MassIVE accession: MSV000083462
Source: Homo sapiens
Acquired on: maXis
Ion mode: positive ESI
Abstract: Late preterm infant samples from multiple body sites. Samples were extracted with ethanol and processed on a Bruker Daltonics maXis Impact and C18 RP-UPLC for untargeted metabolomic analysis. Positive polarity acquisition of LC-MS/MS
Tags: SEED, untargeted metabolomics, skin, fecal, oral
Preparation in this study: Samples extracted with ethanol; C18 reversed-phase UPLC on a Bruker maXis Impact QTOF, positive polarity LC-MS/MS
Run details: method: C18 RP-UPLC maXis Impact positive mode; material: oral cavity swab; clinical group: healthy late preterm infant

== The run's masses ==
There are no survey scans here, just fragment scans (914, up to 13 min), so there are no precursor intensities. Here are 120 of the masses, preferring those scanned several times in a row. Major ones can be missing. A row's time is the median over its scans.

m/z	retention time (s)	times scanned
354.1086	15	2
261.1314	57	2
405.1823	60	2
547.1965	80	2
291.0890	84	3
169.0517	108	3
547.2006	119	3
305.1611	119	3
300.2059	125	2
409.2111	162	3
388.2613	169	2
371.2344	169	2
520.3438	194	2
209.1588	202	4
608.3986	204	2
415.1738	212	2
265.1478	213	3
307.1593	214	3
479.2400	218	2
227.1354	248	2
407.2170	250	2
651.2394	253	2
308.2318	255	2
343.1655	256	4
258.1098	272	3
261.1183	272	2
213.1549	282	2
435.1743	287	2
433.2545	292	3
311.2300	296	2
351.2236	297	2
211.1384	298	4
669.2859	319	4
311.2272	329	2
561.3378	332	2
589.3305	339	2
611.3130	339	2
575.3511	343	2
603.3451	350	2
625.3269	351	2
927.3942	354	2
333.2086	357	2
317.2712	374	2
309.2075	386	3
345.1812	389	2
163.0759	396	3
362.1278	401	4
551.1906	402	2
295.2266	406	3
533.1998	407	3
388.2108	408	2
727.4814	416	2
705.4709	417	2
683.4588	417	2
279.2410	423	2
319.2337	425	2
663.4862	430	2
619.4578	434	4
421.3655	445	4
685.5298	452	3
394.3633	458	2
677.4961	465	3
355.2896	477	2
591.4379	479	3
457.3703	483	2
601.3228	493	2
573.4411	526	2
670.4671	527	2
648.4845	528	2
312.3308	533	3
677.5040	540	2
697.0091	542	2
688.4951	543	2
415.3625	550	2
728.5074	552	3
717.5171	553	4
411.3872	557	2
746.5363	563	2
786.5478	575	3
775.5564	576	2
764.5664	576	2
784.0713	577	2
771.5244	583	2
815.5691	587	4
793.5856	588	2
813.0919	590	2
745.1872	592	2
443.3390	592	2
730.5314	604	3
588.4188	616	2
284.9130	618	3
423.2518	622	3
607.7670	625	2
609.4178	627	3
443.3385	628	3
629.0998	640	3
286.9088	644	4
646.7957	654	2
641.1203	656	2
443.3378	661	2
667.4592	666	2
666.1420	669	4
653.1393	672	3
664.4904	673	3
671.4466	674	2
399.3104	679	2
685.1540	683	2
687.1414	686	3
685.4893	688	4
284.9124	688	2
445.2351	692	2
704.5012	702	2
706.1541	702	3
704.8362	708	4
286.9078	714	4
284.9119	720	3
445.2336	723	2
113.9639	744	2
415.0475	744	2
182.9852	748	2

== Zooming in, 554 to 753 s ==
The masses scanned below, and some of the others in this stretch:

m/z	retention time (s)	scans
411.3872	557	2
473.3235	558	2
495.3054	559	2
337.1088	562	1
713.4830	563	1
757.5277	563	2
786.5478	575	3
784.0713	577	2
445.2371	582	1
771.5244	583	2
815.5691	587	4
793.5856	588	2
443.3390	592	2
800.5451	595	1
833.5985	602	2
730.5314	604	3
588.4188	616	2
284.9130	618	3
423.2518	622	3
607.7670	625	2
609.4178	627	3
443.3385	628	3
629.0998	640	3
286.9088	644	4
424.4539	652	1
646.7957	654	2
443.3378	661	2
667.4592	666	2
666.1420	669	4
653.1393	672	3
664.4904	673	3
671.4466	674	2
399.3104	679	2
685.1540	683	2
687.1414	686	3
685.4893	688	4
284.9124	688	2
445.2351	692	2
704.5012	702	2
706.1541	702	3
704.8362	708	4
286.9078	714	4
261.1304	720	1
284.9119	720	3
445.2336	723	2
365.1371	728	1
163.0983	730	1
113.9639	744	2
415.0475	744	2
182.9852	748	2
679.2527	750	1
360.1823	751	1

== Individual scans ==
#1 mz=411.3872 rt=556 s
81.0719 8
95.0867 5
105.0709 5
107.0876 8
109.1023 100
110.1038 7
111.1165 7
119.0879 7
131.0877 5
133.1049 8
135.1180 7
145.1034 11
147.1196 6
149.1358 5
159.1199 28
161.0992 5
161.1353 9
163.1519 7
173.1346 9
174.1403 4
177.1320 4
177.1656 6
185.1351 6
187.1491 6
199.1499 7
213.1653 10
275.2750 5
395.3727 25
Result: C26H51O3+; most likely C26H50O3 as [M+H]+. No structure assigned. A better scan would help confirm this.
Peak formulas, by exact mass:
  81.0719: C6H9+
  95.0867: C7H11+
  105.0709: C8H9+
  107.0876: C8H11+
  109.1023: C8H13+
  111.1165: C8H15+
  131.0877: C10H11+
  135.1180: C10H15+
  173.1346: C13H17+
  177.1656: C13H21+
  187.1491: C14H19+

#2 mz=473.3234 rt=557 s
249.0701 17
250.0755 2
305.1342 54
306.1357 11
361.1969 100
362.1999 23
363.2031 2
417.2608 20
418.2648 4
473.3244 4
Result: C29H46O3P+; most likely C29H45O3P as [M+H]+. No structure assigned. A better scan would help confirm this.
Ranked candidates for C29H45O3P [M+H]+:
  CC(C)(C)c1ccc(OP(C)(=O)Oc2ccc(C(C)(C)C)cc2C(C)(C)C)c(C(C)(C)C)c1 0.18
  bis(2,4-ditert-butylphenyl) methyl phosphite, COP(Oc1ccc(C(C)(C)C)cc1C(C)(C)C)Oc1ccc(C(C)(C)C)cc1C(C)(C)C 0.10
  Cc1cc(C(C)(C)C)c(OP(O)Oc2ccc(C(C)(C)C)cc2C(C)(C)C)c(C(C)(C)C)c1 0.08
  other 0.64
Peak formulas, by exact mass:
  305.1342: C17H22O3P+ loss of C12H24
  361.1969: C21H30O3P+ loss of C8H16
  417.2608: C25H38O3P+ loss of C4H8
  473.3244: C29H46O3P+ (precursor)

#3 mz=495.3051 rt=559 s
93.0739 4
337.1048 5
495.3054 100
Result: Comes out with scan 2, and together they fit one molecule, C29H45O3P, as [M+H]+ there and [M+Na]+ here. The ion is then C29H45NaO3P+.

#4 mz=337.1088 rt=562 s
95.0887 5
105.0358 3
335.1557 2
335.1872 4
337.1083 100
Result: Tentative composition C18H18NaO5+. A better scan would help confirm this.

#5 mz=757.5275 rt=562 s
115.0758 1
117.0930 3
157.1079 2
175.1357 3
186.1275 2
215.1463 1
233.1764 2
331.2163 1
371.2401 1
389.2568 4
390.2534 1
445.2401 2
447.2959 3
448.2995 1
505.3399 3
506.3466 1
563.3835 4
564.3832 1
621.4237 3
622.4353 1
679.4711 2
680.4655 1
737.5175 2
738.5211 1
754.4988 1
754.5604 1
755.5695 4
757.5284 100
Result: Tentative composition C42H75N2NaO6P+. This ion alone may not settle the call.
Peak formulas, by exact mass:
  115.0758: C6H11O2+
  117.0930: C6H13O2+
  445.2401: C19H39N2NaO6P+
  757.5284: C42H75N2NaO6P+ (precursor)

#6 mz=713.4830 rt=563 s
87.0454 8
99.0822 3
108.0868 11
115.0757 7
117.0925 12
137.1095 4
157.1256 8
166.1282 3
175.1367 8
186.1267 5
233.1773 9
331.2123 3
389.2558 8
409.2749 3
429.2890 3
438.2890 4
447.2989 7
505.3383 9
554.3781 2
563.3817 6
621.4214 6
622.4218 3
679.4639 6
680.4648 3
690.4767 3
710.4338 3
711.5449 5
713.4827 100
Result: Neutral losses: C3H9NO2 to 622.4218. Fragments with one fitting formula: 137.1095 C8H13N2+, 87.0454 C4H7O2+.

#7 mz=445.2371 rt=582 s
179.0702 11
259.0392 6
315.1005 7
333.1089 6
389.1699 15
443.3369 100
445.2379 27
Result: Tentative composition C20H39NaO7P+. A better scan would help confirm this. Much of the strong signal is not assigned to this ion.

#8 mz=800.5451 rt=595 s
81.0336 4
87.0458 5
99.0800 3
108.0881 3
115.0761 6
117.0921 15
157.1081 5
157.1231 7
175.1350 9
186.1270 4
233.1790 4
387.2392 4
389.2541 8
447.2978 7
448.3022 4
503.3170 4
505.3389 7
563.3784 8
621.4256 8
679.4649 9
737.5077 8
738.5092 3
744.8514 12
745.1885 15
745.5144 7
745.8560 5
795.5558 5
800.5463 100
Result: Fragments with one fitting formula: 87.0458 C4H7O2+.

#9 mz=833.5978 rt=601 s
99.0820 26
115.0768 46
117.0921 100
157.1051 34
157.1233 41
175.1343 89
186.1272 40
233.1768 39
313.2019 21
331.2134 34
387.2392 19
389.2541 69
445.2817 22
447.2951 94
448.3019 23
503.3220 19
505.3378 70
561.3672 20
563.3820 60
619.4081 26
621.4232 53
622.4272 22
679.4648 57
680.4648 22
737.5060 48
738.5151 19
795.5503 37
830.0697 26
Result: Not annotated.

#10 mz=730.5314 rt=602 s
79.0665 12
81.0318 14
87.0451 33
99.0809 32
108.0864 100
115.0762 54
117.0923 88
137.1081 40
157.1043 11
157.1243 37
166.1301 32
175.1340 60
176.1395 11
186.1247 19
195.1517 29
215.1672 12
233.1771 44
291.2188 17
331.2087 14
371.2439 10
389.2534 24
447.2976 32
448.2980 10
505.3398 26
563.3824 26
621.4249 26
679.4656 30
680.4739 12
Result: Tentative composition C40H77NO8P+. A better scan would help confirm this.
Peak formulas, by exact mass:
  81.0318: C5H5O+
  87.0451: C4H7O2+
  99.0809: C6H11O+
  115.0762: C6H11O2+
  117.0923: C6H13O2+
  157.1243: C9H17O2+
  175.1340: C9H19O3+
  233.1771: C12H25O4+
  291.2188: C15H31O5+

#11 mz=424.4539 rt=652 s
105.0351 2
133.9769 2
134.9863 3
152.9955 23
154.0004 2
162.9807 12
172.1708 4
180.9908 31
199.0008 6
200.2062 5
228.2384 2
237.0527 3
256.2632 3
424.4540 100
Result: Tentative composition C28H58NO+. A better scan would help confirm this.

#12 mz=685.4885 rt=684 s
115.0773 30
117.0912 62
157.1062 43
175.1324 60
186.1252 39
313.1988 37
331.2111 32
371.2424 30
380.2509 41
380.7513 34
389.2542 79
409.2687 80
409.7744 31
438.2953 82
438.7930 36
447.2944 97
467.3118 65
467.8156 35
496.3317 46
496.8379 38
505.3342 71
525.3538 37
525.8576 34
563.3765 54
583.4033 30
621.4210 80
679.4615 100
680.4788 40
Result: Fragments with one fitting formula: 115.0773 C6H11O2+.

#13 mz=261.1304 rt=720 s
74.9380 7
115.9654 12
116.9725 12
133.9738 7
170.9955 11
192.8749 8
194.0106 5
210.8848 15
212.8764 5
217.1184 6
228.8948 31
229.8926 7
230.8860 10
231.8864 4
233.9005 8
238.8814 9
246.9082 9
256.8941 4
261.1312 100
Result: Likely inorganic or metal-containing ion.

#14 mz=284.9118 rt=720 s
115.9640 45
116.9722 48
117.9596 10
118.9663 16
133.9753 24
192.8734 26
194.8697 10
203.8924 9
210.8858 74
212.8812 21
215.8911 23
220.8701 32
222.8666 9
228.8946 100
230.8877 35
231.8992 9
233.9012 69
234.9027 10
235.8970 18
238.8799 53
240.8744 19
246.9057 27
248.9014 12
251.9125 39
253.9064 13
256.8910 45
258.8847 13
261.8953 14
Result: Likely inorganic or metal-containing ion.

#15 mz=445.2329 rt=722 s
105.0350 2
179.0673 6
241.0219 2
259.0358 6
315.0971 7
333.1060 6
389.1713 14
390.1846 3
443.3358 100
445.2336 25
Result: Tentative composition C20H39NaO7P+. Much of the strong signal is not assigned to this ion.

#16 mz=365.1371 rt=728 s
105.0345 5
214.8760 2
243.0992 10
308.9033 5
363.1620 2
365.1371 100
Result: The ion is C20H22NaO5+. A better scan would help confirm this.
Ranked candidates for C20H22O5 [M+Na]+:
  Di(propylene glycol) dibenzoate, CC(COCC(C)OC(=O)c1ccccc1)OC(=O)c1ccccc1 0.34
  3-(2-benzoyloxypropoxy)propyl benzoate, CC(COCCCOC(=O)c1ccccc1)OC(=O)c1ccccc1 0.04
  2-(2-benzoyloxypropoxy)propyl benzoate, CC(COC(=O)c1ccccc1)OCC(C)OC(=O)c1ccccc1 0.04
  other 0.58
Peak formulas, by exact mass:
  105.0345: C7H5O+
  365.1371: C20H22NaO5+ (precursor)

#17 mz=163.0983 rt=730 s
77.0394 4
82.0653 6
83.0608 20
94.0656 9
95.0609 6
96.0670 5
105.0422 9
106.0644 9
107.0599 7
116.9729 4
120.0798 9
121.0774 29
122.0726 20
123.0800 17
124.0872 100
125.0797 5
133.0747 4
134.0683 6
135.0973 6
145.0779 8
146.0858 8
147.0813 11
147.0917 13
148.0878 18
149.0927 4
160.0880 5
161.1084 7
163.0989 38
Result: Tentative composition C8H11N4+.
Peak formulas, by exact mass:
  77.0394: C6H5+ loss of C2H6N4
  82.0653: C5H8N+ loss of C3H3N3
  83.0608: C4H7N2+ loss of C4H4N2
  94.0656: C6H8N+ loss of C2H3N3
  95.0609: C5H7N2+ loss of C3H4N2
  106.0644: C7H8N+ loss of CH3N3
  107.0599: C6H7N2+ loss of C2H4N2
  121.0774: C7H9N2+ loss of CH2N2
  122.0726: C6H8N3+ loss of C2H3N
  124.0872: C6H10N3+ loss of C2HN
  163.0989: C8H11N4+ (precursor)

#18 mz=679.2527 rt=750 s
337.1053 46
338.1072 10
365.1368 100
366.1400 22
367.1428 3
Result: Candidate ion formulas, none certain: C40H39O10+, score 0.14.

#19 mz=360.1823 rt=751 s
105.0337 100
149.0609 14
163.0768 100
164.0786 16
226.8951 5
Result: Tentatively Di(propylene glycol) dibenzoate, CC(COCC(C)OC(=O)c1ccccc1)OC(=O)c1ccccc1 (C20H22O5, [M+NH4]+). Class: Benzene and substituted derivatives.
Ranked candidates for C20H22O5 [M+NH4]+:
  Di(propylene glycol) dibenzoate, CC(COCC(C)OC(=O)c1ccccc1)OC(=O)c1ccccc1 0.62
  2-(2-benzoyloxypropoxy)propyl benzoate, CC(COC(=O)c1ccccc1)OCC(C)OC(=O)c1ccccc1 0.14
  2-(1-benzoyloxypropan-2-yloxy)propyl benzoate, CC(COC(=O)c1ccccc1)OC(C)COC(=O)c1ccccc1 0.06
  3-(3-benzoyloxypropoxy)propyl benzoate, O=C(OCCCOCCCOC(=O)c1ccccc1)c1ccccc1 0.04
  other 0.14
Peak formulas, by exact mass:
  105.0337: C7H5O+
  149.0609: C9H9O2+
  163.0768: C10H11O2+ loss of C10H15NO3

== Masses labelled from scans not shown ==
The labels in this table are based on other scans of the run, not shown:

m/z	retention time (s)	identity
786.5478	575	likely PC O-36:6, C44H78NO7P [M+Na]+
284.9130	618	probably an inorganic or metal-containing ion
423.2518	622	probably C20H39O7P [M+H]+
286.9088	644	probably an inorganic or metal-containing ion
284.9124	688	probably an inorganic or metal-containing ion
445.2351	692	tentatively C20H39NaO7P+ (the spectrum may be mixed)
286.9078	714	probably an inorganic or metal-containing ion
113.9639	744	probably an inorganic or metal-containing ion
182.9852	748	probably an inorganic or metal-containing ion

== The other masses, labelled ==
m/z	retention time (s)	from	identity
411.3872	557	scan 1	probably C26H50O3 [M+H]+
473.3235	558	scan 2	probably C29H45O3P [M+H]+
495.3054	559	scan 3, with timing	probably [M+Na]+ of the molecule that gives 473.3235 (C29H45O3P)
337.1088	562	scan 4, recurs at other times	tentatively C18H18NaO5+ (perhaps background, or a peak's tail)
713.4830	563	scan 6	unknown
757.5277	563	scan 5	tentatively C42H75N2NaO6P+
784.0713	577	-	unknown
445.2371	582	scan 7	tentatively C20H39NaO7P+ (the spectrum may be mixed)
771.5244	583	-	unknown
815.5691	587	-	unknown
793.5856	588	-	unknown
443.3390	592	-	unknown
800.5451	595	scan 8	unknown
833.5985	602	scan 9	unknown
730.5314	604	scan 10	tentatively C40H77NO8P+
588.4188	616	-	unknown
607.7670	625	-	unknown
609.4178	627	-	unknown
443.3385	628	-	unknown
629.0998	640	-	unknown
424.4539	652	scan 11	tentatively C28H58NO+
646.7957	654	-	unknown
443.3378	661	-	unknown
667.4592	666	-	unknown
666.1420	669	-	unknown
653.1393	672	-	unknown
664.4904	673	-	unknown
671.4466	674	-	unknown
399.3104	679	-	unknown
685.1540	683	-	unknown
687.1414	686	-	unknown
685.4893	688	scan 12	unknown
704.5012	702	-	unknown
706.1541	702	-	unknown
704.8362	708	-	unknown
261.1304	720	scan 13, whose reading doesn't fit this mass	unknown
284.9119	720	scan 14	probably an inorganic or metal-containing ion
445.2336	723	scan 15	tentatively C20H39NaO7P+ (the spectrum may be mixed)
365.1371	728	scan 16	probably C20H22NaO5+
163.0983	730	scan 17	tentatively C8H11N4+
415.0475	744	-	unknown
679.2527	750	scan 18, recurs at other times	unknown (perhaps background, or a peak's tail)
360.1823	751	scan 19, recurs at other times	tentatively Di(propylene glycol) dibenzoate, C20H22O5 [M+NH4]+, usually a lab contaminant (perhaps background, or a peak's tail)

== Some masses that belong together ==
- At 558 s, 2 masses probably come from one molecule, C29H45O3P: 473.3235 [M+H]+ and 495.3054 [M+Na]+.